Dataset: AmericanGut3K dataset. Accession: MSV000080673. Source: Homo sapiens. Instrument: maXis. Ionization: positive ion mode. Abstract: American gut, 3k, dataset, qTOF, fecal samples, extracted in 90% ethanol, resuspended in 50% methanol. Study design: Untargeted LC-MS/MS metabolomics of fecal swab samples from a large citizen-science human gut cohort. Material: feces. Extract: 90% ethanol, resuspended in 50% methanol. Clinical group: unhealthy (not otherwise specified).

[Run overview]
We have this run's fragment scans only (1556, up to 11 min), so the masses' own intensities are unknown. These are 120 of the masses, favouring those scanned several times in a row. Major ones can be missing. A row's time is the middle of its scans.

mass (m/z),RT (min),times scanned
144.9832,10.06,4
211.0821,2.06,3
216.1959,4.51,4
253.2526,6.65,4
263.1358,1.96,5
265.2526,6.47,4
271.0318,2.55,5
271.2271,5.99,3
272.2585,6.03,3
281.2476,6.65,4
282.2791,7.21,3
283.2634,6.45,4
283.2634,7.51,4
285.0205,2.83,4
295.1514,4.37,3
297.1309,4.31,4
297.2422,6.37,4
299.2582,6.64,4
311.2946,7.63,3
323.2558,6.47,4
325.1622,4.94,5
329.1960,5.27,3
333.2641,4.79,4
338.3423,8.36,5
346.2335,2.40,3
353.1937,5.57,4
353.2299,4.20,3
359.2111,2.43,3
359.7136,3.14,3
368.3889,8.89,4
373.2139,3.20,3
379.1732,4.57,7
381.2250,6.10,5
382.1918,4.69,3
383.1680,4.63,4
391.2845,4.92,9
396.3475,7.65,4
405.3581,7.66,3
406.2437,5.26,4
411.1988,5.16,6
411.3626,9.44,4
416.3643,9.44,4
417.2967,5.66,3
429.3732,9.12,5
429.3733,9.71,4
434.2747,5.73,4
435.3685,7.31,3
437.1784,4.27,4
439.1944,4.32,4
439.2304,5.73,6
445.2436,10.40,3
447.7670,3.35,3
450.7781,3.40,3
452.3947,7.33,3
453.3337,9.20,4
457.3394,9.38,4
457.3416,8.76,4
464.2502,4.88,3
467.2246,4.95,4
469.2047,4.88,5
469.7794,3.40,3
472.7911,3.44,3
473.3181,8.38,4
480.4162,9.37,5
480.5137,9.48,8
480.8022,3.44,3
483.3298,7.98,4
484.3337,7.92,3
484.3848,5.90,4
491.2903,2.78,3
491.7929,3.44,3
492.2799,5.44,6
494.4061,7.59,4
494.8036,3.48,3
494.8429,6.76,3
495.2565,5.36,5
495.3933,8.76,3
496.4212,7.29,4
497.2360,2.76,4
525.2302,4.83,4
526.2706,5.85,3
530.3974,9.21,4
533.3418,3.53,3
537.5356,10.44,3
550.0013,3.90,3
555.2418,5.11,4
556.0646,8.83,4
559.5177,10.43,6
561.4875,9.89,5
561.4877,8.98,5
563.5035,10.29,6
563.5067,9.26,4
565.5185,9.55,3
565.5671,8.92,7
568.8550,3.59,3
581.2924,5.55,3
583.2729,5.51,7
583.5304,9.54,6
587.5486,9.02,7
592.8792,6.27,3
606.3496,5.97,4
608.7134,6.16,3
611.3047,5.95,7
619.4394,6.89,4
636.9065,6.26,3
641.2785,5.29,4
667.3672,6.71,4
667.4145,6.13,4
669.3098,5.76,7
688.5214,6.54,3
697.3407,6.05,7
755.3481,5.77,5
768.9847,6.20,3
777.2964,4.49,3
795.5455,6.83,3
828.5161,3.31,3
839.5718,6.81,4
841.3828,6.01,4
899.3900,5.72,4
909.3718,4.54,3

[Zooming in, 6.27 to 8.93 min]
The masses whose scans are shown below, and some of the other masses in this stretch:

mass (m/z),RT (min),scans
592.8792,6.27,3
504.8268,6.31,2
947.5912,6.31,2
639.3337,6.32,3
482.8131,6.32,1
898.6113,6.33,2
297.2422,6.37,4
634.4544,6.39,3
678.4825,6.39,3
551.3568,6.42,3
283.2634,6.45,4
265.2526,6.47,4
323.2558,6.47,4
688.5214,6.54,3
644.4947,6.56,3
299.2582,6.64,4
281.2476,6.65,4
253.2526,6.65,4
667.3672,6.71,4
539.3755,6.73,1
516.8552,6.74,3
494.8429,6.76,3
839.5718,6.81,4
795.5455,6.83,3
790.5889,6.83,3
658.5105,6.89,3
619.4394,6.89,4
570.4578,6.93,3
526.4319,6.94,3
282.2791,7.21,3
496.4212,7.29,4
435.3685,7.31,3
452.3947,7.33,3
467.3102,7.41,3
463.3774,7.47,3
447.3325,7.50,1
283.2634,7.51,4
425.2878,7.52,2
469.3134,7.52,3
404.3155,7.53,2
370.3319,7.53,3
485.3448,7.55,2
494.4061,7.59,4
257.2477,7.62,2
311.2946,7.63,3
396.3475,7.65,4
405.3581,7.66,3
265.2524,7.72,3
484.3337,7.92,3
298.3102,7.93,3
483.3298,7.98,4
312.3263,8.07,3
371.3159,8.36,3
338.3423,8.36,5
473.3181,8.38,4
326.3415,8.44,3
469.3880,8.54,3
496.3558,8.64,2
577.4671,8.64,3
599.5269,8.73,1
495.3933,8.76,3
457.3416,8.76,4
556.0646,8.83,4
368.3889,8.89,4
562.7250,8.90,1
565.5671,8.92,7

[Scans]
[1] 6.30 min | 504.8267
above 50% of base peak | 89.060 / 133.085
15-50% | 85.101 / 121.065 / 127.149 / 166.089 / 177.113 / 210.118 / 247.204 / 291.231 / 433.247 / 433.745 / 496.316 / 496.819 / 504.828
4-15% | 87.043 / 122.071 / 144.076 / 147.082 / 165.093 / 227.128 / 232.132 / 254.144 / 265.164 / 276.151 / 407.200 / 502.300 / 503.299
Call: By mass alone: 144.076 C5H10N3O2+, 127.149 C9H19+, 89.060 C4H9O2+, 87.043 C4H7O2+, 85.101 C6H13+. Often a marker: 89.060 (polyethylene glycol unit); isomers are possible. Formula: undetermined. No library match.

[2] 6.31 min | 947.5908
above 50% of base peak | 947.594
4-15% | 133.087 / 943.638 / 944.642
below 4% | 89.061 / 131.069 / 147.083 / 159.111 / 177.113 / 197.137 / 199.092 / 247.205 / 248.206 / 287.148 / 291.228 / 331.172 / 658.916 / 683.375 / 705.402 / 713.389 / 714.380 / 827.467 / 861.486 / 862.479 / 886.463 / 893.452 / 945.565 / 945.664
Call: By mass alone: 133.087 C6H13O3+, 89.061 C4H9O2+. Often a marker: 133.087 (polyethylene glycol unit), 89.061 (polyethylene glycol unit); isomers are possible. Formula: undetermined. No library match.

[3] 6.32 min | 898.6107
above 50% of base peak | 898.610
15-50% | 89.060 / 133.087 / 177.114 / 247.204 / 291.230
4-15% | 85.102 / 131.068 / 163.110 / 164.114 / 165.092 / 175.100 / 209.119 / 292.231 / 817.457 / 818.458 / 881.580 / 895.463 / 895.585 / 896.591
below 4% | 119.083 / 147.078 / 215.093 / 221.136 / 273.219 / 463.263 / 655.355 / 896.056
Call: Tentative composition C45H88NO16+.

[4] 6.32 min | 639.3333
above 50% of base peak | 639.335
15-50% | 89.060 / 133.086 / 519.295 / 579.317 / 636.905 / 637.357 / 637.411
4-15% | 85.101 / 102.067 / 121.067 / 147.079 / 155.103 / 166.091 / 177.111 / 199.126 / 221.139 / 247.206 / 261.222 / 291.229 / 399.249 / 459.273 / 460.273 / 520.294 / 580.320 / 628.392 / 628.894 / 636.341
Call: Tentative composition C31H52NaO12+. A better scan would help confirm this. (p = 0.74).
Assigned peaks:
  m/z 639.335 C31H52NaO12+ precursor
  m/z 459.273 C25H40NaO6+ (C6H12O6 lost)
  m/z 399.249 C23H36NaO4+
  m/z 291.229 C17H32NaO2+
  m/z 261.222 C18H29O+
  m/z 247.206 C17H27O+
  m/z 221.139 C10H21O5+
  m/z 155.103 C7H16NaO2+
  m/z 147.079 C8H12NaO+
  m/z 133.086 C6H13O3+
  m/z 89.060 C4H9O2+
  m/z 85.101 C6H13+

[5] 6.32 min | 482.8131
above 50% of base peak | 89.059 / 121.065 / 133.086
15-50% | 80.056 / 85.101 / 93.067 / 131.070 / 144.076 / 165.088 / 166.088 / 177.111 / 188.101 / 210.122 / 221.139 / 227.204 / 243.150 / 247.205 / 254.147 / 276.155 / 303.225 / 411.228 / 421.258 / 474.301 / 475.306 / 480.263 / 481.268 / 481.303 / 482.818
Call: By mass alone: 144.076 C5H10N3O2+, 89.059 C4H9O2+, 85.101 C6H13+. Often a marker: 89.059 (polyethylene glycol unit); isomers are possible. Formula: undetermined. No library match.

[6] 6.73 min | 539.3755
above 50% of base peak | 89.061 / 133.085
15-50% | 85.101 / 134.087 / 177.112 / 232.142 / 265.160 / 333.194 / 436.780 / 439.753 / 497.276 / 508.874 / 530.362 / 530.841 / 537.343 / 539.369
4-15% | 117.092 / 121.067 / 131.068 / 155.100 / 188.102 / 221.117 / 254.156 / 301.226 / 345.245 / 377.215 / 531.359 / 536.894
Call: By mass alone: 117.092 C6H13O2+, 89.061 C4H9O2+, 85.101 C6H13+. Often a marker: 89.061 (polyethylene glycol unit); isomers are possible. Formula: undetermined. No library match.

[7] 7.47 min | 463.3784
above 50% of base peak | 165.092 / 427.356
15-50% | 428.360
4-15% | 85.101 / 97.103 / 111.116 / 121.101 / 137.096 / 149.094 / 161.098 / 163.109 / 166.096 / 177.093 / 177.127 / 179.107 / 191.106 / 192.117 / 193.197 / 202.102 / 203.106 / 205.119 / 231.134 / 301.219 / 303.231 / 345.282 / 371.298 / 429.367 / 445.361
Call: Composition C29H51O4+; not identified further. A better scan would help confirm this. (p = 0.95).
Assigned peaks:
  m/z 427.356 C29H47O2+ (2 H2O lost)
  m/z 303.231 C20H31O2+ (C9H20O2 lost)
  m/z 203.106 C13H15O2+
  m/z 191.106 C12H15O2+
  m/z 179.107 C11H15O2+
  m/z 177.127 C12H17O+
  m/z 165.092 C10H13O2+
  m/z 137.096 C9H13O+
  m/z 121.101 C9H13+
  m/z 85.101 C6H13+

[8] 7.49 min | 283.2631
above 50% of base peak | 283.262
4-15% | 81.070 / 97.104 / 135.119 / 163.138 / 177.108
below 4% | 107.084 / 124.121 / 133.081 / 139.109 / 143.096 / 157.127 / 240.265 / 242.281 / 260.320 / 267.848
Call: Ion C18H35O2+, likely [M+H]+ of C18H34O2; structure open.

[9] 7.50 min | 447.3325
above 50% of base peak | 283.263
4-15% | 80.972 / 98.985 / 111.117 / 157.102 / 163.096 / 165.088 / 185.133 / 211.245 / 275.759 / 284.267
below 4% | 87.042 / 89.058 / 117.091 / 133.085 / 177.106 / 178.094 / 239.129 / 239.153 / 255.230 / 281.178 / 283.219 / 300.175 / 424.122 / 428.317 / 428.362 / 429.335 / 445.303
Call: Tentatively 2-[2-[2-(2-hexadecanoyloxyethoxy)ethoxy]ethoxy]acetic acid, CCCCCCCCCCCCCCCC(=O)OCCOCCOCCOCC(=O)O or a related isomer (C24H46O7, [M+H]+). (p = 0.62).
Assigned peaks:
  m/z 283.263 C18H35O2+ (C6H12O5 lost)
  m/z 185.133 C14H17+
  m/z 163.096 C7H15O4+
  m/z 111.117 C8H15+

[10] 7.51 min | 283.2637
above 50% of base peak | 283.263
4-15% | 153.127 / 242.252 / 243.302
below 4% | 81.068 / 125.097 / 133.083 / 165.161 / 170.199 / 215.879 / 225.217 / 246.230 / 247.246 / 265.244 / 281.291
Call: Tentative composition C18H35O2+.

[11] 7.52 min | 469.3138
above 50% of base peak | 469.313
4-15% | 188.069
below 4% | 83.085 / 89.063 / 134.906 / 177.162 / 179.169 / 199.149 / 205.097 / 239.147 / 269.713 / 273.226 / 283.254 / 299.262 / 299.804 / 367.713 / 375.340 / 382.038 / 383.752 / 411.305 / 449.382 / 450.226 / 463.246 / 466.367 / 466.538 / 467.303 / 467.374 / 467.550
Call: Appears at about the same time as scan 9, and the two masses fit one molecule, C24H46O7, as [M+H]+ there and [M+Na]+ here. Going by this scan only: Tentative composition C26H45O7+. A better scan would help confirm this.

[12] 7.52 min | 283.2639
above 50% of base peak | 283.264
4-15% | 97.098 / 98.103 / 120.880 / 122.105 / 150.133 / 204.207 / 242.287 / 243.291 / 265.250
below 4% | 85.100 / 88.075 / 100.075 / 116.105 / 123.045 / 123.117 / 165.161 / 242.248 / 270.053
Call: Ion C18H35O2+, likely [M+H]+ of C18H34O2; structure open.

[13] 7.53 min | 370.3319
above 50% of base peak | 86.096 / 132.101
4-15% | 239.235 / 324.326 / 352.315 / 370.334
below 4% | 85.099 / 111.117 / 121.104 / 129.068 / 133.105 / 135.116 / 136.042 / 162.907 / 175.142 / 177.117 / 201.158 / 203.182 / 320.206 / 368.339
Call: Tentatively Leu-C16:0, CCCCCCCCCCCCCCCC(=O)NC(CC(C)C)C(=O)O or a related isomer (C22H43NO3, [M+H]+). (p = 0.50). Class: Carboxylic acids and derivatives.
Assigned peaks:
  m/z 370.334 C22H44NO3+ precursor
  m/z 324.326 C21H42NO+ (CH2O2 lost)
  m/z 132.101 C6H14NO2+
  m/z 86.096 C5H12N+
Structure candidates for C22H43NO3 [M+H]+, most likely first:
  Leu-C16:0, CCCCCCCCCCCCCCCC(=O)NC(CC(C)C)C(=O)O (0.40)
  N-Palmitoyl isoleucine, CCCCCCCCCCCCCCCC(=O)NC(C(=O)O)C(C)CC (0.15)
  other (0.45)

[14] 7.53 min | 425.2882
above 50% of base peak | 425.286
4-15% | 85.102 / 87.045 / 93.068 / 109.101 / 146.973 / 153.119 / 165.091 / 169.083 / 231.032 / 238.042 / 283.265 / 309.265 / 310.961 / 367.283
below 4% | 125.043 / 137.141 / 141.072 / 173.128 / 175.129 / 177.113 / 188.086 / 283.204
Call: Tentative composition C22H42NaO6+. A better scan would help confirm this.

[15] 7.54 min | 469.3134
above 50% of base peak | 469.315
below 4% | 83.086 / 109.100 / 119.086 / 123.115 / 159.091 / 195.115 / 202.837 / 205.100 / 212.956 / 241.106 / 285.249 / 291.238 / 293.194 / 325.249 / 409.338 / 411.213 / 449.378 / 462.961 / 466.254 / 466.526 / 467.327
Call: Appears at about the same time as scan 9, and together they fit one molecule, C24H46O7, as [M+H]+ there and [M+Na]+ here. From this scan alone: Tentative composition C26H45O7+. A better scan would help confirm this.

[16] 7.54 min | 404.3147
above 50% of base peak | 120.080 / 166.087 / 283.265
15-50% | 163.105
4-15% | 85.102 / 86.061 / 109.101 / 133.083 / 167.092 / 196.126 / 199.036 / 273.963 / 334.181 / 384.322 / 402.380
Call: Composition C25H42NO3+; not identified further. A better scan would help confirm this.

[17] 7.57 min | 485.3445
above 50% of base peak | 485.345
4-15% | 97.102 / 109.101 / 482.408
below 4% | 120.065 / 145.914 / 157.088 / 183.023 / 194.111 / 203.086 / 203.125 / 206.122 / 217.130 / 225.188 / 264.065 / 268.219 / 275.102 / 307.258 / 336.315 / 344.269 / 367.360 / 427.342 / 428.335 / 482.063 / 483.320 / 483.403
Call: By mass alone: 120.065 C4H10NO3+, 109.101 C8H13+, 97.102 C7H13+. Formula: undetermined. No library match.

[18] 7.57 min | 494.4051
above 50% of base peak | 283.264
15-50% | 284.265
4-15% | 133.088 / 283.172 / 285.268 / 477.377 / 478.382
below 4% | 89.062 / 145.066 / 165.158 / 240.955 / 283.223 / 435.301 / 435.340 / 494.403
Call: Composition C26H56NO7+; not identified further. Some main peaks are unassigned, so the spectrum may be mixed.

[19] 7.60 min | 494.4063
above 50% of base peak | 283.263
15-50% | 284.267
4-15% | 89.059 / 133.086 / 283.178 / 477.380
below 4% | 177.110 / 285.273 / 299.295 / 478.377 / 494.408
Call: Composition C26H56NO7+; not identified further. Some main peaks are unassigned, so the spectrum may be mixed.

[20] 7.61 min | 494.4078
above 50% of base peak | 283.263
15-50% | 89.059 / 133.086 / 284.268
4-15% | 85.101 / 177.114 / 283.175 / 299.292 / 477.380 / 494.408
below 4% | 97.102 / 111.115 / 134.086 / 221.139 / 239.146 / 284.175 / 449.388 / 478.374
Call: Composition C26H56NO7+; not identified further. Some main peaks are unassigned, so the spectrum may be mixed.

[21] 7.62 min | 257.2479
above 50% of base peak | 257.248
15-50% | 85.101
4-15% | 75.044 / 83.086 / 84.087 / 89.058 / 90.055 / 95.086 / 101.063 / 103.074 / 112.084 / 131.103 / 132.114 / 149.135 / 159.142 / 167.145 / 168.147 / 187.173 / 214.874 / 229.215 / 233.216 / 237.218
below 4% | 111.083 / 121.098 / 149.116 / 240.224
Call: Ion C16H33O2+, likely [M+H]+ of C16H32O2; structure open.

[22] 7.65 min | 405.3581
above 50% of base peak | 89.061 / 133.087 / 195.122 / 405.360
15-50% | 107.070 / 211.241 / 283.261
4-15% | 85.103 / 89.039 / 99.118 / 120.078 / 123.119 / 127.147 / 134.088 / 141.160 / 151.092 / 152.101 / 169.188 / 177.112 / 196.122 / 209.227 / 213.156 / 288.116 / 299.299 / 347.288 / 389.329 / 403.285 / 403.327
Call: Ion C23H49O5+, likely [M+H]+ of C23H48O5; structure open. A better scan would help confirm this. (p = 0.73).
Assigned peaks:
  m/z 405.360 C23H49O5+ precursor
  m/z 211.241 C15H31+ (C8H18O5 lost)
  m/z 209.227 C15H29+
  m/z 195.122 C8H19O5+
  m/z 107.070 C4H11O3+
  m/z 89.039 C7H5+
Structure candidates for C23H48O5 [M+H]+, most likely first:
  2-[2-[2-(2-pentadecoxyethoxy)ethoxy]ethoxy]ethanol, CCCCCCCCCCCCCCCOCCOCCOCCOCCO (0.37)
  CC(C)CCCC(C)CCCC(C)CCOCCOCCOCCOCCO (0.03)
  other (0.60)

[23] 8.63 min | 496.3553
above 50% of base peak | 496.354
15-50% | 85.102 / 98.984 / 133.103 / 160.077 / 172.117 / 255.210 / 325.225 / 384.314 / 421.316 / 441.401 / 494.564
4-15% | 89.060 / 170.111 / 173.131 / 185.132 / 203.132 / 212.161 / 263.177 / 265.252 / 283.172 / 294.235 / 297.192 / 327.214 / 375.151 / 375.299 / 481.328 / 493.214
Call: By mass alone: 89.060 C4H9O2+, 85.102 C6H13+. Often a marker: 89.060 (polyethylene glycol unit); isomers are possible. Formula: undetermined. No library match.

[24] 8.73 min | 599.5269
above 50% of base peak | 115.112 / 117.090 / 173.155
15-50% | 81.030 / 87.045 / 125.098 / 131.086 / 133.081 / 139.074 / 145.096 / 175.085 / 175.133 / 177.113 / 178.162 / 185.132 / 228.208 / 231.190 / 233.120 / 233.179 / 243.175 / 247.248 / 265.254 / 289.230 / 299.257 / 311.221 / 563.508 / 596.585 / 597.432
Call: Mass differences fit 2 H2O to 563.508. By mass alone: 131.086 C10H11+, 115.112 C7H15O+, 87.045 C4H7O2+. Formula: undetermined. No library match.

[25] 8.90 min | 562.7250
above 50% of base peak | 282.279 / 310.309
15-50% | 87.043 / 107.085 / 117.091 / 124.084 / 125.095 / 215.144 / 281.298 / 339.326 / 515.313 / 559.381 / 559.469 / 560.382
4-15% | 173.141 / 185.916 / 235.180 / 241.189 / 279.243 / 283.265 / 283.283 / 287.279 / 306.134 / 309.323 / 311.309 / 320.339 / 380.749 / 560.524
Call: By mass alone: 107.085 C8H11+, 87.043 C4H7O2+. Formula: undetermined. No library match.

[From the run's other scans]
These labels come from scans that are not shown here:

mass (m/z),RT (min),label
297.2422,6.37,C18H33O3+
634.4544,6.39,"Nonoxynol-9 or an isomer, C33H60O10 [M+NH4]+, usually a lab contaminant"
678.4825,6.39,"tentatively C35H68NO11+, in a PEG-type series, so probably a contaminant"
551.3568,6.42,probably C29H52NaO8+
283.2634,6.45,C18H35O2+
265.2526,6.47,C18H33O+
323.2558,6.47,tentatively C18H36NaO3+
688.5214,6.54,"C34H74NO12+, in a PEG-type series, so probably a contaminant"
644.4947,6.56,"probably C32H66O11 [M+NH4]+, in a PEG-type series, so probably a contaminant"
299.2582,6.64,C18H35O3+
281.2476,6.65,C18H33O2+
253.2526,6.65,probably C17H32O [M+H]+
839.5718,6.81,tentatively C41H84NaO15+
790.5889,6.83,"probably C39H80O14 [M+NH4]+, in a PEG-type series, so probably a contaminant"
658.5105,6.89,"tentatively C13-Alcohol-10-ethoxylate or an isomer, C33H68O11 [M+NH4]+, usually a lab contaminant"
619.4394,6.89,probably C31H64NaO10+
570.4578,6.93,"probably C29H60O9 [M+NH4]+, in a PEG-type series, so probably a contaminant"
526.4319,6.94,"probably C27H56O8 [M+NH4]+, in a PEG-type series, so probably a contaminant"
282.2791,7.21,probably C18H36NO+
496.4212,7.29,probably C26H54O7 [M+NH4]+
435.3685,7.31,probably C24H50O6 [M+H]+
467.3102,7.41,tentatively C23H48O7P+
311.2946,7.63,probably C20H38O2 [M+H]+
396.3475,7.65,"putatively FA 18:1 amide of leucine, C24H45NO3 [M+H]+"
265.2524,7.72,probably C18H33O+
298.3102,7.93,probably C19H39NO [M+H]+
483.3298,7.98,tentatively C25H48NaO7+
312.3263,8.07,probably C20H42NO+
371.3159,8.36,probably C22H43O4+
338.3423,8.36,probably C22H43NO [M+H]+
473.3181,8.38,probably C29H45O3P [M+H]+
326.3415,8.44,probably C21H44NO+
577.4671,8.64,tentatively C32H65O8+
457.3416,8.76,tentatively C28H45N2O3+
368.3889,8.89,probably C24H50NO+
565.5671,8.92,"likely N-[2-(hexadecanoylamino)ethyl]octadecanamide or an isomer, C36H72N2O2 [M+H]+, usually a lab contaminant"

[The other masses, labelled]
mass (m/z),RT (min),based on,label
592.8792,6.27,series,"likely an ethoxylated polymer, in a series with steps of C2H4O"
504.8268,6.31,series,"likely an ethoxylated polymer, in a series with steps of C2H4O"
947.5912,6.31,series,"likely an ethoxylated polymer, in a series with steps of C2H4O"
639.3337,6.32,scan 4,tentatively C31H52NaO12+
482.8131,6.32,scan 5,unlabelled
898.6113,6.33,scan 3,tentatively C45H88NO16+
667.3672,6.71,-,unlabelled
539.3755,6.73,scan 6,unlabelled
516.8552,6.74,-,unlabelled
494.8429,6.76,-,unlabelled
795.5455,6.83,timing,"probably [M+Na]+ of the molecule that gives 790.5889 (C39H80O14), in a PEG-type series, so probably a contaminant"
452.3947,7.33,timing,probably [M+NH4]+ of the molecule that gives 435.3685 (C24H50O6)
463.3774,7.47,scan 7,probably C29H51O4+
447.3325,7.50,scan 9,"tentatively 2-[2-[2-(2-hexadecanoyloxyethoxy)ethoxy]ethoxy]acetic acid or an isomer, C24H46O7 [M+H]+, usually a lab contaminant"
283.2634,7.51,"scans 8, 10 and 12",probably C18H34O2 [M+H]+
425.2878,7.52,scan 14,tentatively C22H42NaO6+
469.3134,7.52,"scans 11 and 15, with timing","tentatively C26H45O7+, though it may just be [M+Na]+ of the molecule that gives 447.3325 (C24H46O7), usually a lab contaminant"
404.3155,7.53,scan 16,probably C25H42NO3+
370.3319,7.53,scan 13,"tentatively Leu-C16:0 or an isomer, C22H43NO3 [M+H]+"
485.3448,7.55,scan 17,unlabelled
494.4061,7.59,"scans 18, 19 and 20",probably C26H56NO7+ (the spectrum may be mixed)
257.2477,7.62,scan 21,probably C16H32O2 [M+H]+
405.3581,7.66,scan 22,probably C23H48O5 [M+H]+
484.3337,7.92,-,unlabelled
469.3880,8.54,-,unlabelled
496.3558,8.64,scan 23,unlabelled
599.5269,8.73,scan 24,unlabelled
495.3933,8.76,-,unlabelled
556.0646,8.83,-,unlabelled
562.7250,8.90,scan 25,unlabelled

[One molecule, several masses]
- At 6.83 min, 2 masses probably come from one molecule, C39H80O14, in a PEG-type series, so probably a contaminant: 790.5889 [M+NH4]+ and 795.5455 [M+Na]+.
- At 7.31 min, 2 masses probably come from one molecule, C24H50O6: 435.3685 [M+H]+ and 452.3947 [M+NH4]+.